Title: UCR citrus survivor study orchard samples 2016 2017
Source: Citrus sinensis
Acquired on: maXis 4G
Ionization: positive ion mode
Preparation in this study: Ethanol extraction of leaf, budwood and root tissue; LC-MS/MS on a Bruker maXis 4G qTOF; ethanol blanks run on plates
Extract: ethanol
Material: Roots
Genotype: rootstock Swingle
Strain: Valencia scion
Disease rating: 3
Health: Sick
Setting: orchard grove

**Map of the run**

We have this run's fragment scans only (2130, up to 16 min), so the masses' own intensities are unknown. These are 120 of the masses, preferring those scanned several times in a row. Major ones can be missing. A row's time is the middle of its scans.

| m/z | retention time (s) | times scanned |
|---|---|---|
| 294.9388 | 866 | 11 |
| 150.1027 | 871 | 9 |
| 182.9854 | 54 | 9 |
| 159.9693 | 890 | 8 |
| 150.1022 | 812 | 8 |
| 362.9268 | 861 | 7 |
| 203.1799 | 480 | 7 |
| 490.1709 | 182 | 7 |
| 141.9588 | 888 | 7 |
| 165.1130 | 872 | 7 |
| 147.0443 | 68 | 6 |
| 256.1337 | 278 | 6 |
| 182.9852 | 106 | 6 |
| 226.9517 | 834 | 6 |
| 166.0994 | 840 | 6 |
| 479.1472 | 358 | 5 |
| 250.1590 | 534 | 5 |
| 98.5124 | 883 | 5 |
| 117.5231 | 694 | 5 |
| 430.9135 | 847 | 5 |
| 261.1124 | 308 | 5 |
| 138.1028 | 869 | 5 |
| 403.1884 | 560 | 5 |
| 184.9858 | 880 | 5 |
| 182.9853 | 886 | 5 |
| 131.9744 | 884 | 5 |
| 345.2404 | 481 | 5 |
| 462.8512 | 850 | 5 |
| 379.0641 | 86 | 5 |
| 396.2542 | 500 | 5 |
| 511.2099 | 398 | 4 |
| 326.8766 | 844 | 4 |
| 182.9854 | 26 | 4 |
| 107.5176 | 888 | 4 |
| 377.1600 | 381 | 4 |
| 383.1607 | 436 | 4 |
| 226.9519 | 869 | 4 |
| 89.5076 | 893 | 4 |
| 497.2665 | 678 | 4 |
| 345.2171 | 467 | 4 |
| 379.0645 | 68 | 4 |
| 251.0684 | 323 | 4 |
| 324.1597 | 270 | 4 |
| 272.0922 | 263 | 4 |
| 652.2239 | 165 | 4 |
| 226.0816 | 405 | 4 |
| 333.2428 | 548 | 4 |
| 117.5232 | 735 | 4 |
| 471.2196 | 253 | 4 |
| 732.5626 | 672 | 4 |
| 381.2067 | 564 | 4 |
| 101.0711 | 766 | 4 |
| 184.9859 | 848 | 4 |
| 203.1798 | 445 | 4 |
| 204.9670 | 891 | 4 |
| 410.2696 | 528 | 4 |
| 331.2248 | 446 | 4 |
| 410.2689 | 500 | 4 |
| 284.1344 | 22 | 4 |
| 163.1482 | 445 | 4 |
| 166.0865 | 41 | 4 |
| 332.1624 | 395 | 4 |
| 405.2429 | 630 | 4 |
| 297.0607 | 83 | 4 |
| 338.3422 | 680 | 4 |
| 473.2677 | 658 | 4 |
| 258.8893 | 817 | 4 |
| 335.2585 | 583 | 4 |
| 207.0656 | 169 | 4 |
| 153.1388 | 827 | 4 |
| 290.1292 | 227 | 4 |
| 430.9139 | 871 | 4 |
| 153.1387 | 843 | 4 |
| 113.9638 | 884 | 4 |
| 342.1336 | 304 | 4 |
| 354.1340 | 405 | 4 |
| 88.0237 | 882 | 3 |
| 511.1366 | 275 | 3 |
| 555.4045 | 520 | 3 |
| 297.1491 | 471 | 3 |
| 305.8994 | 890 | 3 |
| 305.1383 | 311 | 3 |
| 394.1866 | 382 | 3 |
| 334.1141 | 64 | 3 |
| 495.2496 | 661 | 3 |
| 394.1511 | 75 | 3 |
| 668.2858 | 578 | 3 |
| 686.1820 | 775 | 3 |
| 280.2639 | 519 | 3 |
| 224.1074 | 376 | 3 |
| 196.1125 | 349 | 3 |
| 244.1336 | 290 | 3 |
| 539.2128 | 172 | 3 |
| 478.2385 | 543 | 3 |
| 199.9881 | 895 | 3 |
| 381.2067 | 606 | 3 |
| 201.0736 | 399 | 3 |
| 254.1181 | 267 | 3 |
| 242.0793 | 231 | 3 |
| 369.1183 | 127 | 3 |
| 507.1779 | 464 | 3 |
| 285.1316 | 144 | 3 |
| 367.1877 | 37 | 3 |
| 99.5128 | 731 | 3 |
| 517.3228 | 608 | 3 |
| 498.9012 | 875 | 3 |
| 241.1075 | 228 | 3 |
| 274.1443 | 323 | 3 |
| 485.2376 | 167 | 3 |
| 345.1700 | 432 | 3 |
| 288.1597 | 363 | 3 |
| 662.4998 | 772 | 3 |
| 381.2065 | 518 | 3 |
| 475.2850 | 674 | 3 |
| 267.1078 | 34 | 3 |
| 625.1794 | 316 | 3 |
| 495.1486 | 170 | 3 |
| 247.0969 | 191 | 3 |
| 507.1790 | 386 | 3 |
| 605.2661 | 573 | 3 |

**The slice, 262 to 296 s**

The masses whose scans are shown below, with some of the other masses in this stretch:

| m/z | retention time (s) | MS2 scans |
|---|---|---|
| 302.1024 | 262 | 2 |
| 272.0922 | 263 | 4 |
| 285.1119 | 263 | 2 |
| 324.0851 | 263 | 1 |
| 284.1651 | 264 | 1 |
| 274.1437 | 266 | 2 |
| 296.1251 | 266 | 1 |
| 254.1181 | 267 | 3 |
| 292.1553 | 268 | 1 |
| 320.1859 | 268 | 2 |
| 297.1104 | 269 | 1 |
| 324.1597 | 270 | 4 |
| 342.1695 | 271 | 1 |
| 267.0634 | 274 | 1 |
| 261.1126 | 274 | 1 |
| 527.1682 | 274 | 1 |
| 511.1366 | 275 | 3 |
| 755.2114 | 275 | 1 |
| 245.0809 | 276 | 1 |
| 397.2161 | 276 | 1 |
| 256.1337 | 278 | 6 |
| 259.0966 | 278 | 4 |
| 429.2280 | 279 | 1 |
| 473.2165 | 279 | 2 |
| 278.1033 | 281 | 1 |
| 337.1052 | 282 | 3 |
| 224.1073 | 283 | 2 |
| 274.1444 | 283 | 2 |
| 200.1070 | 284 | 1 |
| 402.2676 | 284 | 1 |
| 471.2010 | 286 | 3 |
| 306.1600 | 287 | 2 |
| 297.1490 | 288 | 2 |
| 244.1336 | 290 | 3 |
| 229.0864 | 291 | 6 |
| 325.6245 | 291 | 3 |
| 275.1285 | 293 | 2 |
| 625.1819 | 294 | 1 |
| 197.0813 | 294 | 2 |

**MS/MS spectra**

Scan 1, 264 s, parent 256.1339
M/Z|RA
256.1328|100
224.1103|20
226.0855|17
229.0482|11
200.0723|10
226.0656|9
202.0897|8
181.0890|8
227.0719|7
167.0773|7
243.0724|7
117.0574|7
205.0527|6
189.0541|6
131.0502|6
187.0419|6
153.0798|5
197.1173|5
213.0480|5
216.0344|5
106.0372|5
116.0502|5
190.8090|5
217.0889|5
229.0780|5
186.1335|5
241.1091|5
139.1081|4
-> Tentative composition C16H18NO2+.

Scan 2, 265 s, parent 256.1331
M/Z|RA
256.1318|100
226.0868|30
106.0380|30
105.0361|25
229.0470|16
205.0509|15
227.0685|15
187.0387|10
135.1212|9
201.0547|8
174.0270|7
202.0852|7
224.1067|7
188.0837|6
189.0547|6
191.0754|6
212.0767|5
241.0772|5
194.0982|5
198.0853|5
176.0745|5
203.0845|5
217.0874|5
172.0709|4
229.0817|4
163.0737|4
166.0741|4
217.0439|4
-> C16H18NO2+; most likely C16H17NO2 as [M+H]+. No structure assigned.

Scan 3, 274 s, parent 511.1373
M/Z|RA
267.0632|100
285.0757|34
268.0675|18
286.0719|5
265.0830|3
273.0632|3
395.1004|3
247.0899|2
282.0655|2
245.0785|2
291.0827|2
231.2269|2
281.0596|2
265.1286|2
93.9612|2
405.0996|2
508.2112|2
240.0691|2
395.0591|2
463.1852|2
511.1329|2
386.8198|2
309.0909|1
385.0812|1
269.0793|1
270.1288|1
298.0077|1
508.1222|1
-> Tentative composition C28H24NaO8+.
Assigned peaks:
511.1329: C28H24NaO8+ (precursor)
267.0632: C14H12NaO4+

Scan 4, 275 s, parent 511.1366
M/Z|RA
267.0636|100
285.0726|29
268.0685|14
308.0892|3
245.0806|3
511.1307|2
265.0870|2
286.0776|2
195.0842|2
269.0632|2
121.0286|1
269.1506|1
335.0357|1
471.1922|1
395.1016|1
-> Tentative composition C28H24NaO8+.
Assigned peaks:
285.0726: C14H14NaO5+

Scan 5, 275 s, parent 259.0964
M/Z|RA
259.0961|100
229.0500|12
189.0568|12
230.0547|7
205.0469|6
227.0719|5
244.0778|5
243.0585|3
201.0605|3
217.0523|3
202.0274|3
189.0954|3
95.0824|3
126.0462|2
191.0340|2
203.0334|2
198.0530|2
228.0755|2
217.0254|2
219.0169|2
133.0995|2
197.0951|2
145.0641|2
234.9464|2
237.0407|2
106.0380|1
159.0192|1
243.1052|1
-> C15H15O4+; most likely C15H14O4 as [M+H]+. No structure assigned.

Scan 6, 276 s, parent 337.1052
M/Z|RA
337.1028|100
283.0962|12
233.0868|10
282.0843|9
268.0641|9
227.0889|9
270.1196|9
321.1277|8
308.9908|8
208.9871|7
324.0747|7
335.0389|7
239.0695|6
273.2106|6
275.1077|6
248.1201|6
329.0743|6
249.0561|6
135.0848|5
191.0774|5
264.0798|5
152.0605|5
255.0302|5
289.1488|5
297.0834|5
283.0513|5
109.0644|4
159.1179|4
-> The ion is C18H18NaO5+. Another ion of the same compound would help confirm this.

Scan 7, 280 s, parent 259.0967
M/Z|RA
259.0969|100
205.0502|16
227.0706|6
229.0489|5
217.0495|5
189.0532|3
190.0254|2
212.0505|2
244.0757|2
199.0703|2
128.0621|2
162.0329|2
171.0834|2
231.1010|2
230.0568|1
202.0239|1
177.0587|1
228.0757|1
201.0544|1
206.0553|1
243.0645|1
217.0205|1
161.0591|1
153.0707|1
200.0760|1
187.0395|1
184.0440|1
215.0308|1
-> C15H15O4+; most likely C15H14O4 as [M+H]+. No structure assigned.
Assigned peaks:
259.0969: C15H15O4+ (precursor)
243.0645: C14H11O4+ loss of CH4
231.1010: C14H15O3+ loss of CO
229.0489: C13H9O4+ loss of C2H6
227.0706: C14H11O3+ loss of CH4O
217.0495: C12H9O4+ loss of C3H6
205.0502: C11H9O4+ loss of C4H6
201.0544: C12H9O3+ loss of C3H6O
187.0395: C11H7O3+ loss of C4H8O
161.0591: C10H9O2+ loss of C5H6O2
153.0707: C12H9+
Chance of each structure for C15H14O4 [M+H]+:
Xanthoxyletin, COc1c2c(cc3oc(=O)ccc13)OC(C)(C)C=C2 0.24
5-Methoxyseselin, COc1cc2c(c3oc(=O)ccc13)C=CC(C)(C)O2 0.07
something else 0.69

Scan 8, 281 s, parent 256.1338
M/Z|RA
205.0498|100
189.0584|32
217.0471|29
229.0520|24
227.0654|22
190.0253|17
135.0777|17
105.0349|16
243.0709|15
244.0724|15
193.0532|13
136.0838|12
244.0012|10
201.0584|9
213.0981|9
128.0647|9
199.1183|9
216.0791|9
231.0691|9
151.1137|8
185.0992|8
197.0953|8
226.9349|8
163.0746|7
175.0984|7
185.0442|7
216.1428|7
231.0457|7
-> The ion is C16H18NO2+. A better scan would help confirm this. Some main peaks are unassigned, so the spectrum may be mixed.

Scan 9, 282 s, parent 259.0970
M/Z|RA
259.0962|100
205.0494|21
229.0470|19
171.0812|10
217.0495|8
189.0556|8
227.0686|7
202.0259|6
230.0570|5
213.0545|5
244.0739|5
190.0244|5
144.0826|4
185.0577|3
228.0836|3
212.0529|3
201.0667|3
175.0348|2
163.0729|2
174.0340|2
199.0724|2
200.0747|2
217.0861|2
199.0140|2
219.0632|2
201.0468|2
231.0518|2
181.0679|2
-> C15H15O4+; most likely C15H14O4 as [M+H]+. No structure assigned.
Assigned peaks:
259.0962: C15H15O4+ (precursor)
217.0861: C13H13O3+ loss of C2H2O
217.0495: C12H9O4+ loss of C3H6
213.0545: C13H9O3+ loss of C2H6O
205.0494: C11H9O4+ loss of C4H6
189.0556: C11H9O3+ loss of C4H6O
171.0812: C12H11O+ loss of C3H4O3

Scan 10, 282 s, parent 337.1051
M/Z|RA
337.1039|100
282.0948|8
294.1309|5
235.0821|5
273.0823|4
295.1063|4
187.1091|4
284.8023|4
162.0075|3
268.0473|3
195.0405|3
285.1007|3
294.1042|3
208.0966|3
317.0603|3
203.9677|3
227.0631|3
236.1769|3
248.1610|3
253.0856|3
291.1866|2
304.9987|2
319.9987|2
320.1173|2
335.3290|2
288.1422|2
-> Tentative composition C18H18NaO5+. Another ion of the same compound would help confirm this.

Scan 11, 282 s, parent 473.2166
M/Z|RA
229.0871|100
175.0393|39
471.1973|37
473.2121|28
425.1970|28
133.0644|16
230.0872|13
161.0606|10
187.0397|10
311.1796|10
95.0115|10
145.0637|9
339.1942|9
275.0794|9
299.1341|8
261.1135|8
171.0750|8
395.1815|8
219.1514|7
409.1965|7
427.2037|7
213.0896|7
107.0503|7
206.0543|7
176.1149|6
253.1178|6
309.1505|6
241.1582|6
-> Tentative composition C26H33O8+. A better scan would help confirm this.
Assigned peaks:
425.1970: C25H29O6+ loss of CH4O2
339.1942: C22H27O3+
311.1796: C24H23+
309.1505: C20H21O3+
261.1135: C15H17O4+
241.1582: C17H21O+
229.0871: C14H13O3+
213.0896: C14H13O2+
187.0397: C11H7O3+
175.0393: C10H7O3+
161.0606: C10H9O2+
145.0637: C10H9O+
133.0644: C9H9O+
107.0503: C7H7O+
95.0115: C5H3O2+

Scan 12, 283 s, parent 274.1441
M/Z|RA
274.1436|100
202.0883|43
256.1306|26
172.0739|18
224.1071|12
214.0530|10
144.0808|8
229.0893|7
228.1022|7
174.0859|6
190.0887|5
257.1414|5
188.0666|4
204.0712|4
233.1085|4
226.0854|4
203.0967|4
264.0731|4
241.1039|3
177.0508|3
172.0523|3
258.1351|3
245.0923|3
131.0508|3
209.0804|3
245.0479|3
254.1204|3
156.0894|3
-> C16H20NO3+; most likely C16H19NO3 as [M+H]+. No structure assigned.

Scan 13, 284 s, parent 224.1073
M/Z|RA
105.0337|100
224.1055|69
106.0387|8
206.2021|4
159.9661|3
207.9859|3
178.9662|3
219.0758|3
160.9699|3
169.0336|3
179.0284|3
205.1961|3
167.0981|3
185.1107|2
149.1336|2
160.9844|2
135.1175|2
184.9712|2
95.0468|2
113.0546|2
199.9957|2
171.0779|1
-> The ion is C15H14NO+. A better scan would help confirm this.
Assigned peaks:
224.1055: C15H14NO+ (precursor)
105.0337: C7H5O+

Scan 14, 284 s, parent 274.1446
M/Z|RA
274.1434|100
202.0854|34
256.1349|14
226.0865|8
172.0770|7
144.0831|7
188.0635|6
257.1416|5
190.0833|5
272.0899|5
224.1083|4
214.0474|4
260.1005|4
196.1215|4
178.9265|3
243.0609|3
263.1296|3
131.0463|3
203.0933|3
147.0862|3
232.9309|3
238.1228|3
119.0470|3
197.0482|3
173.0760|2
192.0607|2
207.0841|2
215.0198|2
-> Tentative composition C16H20NO3+.
Assigned peaks:
274.1434: C16H20NO3+ (precursor)
256.1349: C16H18NO2+ loss of H2O
238.1228: C16H16NO+ loss of 2 H2O
226.0865: C14H12NO2+
224.1083: C15H14NO+
202.0854: C12H12NO2+ loss of C4H8O
172.0770: C11H10NO+
Chance of each structure:
Edulinine, COc1c(CC(O)C(C)(C)O)c(=O)n(C)c2ccccc12 as [M+H-H2O]+ 0.20
Orijanone, COc1c(CC(=O)C(C)C)c(=O)n(C)c2ccccc12 as [M+H]+ 0.04
something else 0.76

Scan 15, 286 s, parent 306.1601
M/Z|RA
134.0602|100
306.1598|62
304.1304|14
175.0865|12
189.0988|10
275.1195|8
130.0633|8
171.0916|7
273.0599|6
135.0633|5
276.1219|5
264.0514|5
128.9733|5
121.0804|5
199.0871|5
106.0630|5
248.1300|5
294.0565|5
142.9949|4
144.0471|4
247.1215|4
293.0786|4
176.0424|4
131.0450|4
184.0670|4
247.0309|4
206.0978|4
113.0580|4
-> Tentative composition C19H20N3O+.
Assigned peaks:
306.1598: C19H20N3O+ (precursor)
275.1195: C18H15N2O+ loss of CH5N
247.1215: C17H15N2+ loss of C2H5NO
199.0871: C12H11N2O+
175.0865: C10H11N2O+
171.0916: C11H11N2+
134.0602: C8H8NO+
Chance of each structure for C19H19N3O [M+H]+:
CN1c2ccccc2C(=O)N2CCC3c4ccccc4NC3C21 0.38
Goshuyuamide I, CNc1ccccc1C(=O)N1CCc2c([nH]c3ccccc23)C1 0.10
something else 0.52

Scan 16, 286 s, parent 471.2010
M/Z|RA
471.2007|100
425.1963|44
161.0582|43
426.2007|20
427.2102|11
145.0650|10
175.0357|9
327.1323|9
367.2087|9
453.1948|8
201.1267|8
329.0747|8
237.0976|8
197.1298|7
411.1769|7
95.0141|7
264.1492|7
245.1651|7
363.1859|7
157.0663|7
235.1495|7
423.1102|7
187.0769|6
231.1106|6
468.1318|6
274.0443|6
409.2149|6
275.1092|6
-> [M+H]+ of C26H30O8; best candidate, uncertain: Limonin, CC1(C)OC2CC(=O)OCC23C1CC(=O)C1(C)C3CCC2(C)C(c3ccoc3)OC(=O)C3OC321.

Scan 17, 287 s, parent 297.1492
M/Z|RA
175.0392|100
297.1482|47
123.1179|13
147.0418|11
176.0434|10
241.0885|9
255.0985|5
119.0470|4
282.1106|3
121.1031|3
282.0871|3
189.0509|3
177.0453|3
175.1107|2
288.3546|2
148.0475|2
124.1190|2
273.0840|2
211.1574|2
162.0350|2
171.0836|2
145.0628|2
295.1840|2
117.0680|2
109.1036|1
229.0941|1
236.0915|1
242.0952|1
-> The ion is C19H21O3+. A better scan would help confirm this.
Assigned peaks:
297.1482: C19H21O3+ (precursor)
241.0885: C15H13O3+ loss of C4H8
175.0392: C10H7O3+
123.1179: C9H15+

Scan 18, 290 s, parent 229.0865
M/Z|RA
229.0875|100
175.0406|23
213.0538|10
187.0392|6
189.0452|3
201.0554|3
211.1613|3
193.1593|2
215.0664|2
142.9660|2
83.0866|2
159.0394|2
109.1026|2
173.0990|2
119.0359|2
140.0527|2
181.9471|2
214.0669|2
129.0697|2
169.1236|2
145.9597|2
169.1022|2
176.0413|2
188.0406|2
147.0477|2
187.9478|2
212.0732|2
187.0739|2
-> Tentative composition C14H13O3+. Likely class: Coumarins and derivatives.
Assigned peaks:
229.0875: C14H13O3+ (precursor)
213.0538: C13H9O3+ loss of CH4
201.0554: C12H9O3+ loss of C2H4
187.0392: C11H7O3+ loss of C3H6
175.0406: C10H7O3+ loss of C4H6
129.0697: C10H9+
Chance of each structure:
Marmesin, CC(C)(O)C1Cc2cc3ccc(=O)oc3cc2O1 as [M+H-H2O]+ 0.17
2-prop-1-en-2-yl-2,3-dihydrofuro[2,3-g]chromen-6-one, C=C(C)C1Cc2cc3oc(=O)ccc3cc2O1 as [M+H]+ 0.05
Aegelinol, CC1(C)Oc2cc3oc(=O)ccc3cc2CC1O as [M+H-H2O]+ 0.04
something else 0.74

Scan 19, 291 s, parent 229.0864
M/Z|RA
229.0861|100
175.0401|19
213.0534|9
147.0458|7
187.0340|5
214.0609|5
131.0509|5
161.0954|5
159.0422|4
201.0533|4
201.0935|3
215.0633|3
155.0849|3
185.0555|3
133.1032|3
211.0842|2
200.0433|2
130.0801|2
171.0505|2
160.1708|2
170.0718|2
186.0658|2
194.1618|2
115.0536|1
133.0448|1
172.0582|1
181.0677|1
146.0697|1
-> The ion is C14H13O3+. A better scan would help confirm this.
Assigned peaks:
229.0861: C14H13O3+ (precursor)
213.0534: C13H9O3+ loss of CH4
201.0533: C12H9O3+ loss of C2H4
175.0401: C10H7O3+ loss of C4H6
155.0849: C12H11+ loss of C2H2O3
147.0458: C9H7O2+ loss of C5H6O
115.0536: C9H7+

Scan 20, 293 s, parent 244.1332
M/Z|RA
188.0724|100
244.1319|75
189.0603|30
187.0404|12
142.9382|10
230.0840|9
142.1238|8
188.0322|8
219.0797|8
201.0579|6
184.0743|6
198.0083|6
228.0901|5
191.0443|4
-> C15H18NO2+; most likely C15H17NO2 as [M+H]+. No structure assigned. Likely class: Quinolines and derivatives. A better scan would help confirm this.
Assigned peaks:
244.1319: C15H18NO2+ (precursor)
188.0724: C11H10NO2+ loss of C4H8

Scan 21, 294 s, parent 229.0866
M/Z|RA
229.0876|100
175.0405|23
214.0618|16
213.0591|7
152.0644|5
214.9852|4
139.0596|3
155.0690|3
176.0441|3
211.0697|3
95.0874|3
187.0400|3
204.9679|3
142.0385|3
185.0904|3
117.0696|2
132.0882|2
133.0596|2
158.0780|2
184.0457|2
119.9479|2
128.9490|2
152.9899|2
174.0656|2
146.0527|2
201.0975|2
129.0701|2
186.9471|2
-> Tentative composition C14H13O3+.
Assigned peaks:
229.0876: C14H13O3+ (precursor)
187.0400: C11H7O3+ loss of C3H6
175.0405: C10H7O3+ loss of C4H6
129.0701: C10H9+
117.0696: C9H9+
Chance of each structure:
Marmesin, CC(C)(O)C1Cc2cc3ccc(=O)oc3cc2O1 as [M+H-H2O]+ 0.25
Seselin, CC1(C)C=Cc2c(ccc3ccc(=O)oc23)O1 as [M+H]+ 0.15
something else 0.60

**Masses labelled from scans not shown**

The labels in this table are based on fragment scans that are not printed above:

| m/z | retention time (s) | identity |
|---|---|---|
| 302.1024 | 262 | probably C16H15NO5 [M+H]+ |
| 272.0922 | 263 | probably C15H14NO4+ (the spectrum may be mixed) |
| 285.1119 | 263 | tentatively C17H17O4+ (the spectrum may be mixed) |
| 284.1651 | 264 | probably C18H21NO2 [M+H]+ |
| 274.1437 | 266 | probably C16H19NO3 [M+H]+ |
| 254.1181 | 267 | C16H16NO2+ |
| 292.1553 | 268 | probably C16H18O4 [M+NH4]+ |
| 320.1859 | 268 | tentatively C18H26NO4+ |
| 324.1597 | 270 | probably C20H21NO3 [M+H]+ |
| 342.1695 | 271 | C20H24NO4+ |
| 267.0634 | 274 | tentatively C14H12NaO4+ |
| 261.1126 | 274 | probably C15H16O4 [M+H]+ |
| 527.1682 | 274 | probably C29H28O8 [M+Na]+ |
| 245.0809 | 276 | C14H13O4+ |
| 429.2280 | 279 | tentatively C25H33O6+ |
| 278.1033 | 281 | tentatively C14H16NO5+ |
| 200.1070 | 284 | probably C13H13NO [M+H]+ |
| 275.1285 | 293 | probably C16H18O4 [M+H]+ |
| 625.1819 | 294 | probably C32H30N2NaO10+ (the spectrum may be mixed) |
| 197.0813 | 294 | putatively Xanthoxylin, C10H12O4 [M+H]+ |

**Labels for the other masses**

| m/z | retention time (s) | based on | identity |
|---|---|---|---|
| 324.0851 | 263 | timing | probably [M+Na]+ of the molecule that gives 302.1024 (C16H15NO5) |
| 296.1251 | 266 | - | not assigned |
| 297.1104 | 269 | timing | probably [M+Na]+ of the molecule that gives 292.1553 (C16H18O4) |
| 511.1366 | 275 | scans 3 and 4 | tentatively C28H24NaO8+ |
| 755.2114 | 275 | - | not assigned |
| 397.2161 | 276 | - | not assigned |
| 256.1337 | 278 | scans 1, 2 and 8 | probably C16H17NO2 [M+H]+ |
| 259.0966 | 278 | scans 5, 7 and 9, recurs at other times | probably C15H14O4 [M+H]+ (perhaps background, or a peak's tail) |
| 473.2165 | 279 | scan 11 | tentatively C26H33O8+ |
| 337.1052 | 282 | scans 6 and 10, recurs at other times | probably C18H18NaO5+ (perhaps background, or a peak's tail) |
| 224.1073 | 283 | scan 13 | probably C15H14NO+ |
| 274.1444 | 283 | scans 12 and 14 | probably C16H19NO3 [M+H]+ |
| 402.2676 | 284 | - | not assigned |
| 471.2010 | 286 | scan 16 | tentatively Limonin, C26H30O8 [M+H]+ |
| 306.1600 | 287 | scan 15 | tentatively C19H20N3O+ |
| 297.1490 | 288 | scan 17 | probably C19H21O3+ |
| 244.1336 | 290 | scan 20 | probably C15H17NO2 [M+H]+ |
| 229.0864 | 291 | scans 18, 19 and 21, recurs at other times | tentatively C14H13O3+ (perhaps background, or a peak's tail) |
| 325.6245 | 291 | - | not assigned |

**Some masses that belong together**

- At 262 s, 2 masses probably come from one molecule, C16H15NO5: 302.1024 [M+H]+ and 324.0851 [M+Na]+.
- At 268 s, 2 masses probably come from one molecule, C16H18O4: 292.1553 [M+NH4]+ and 297.1104 [M+Na]+.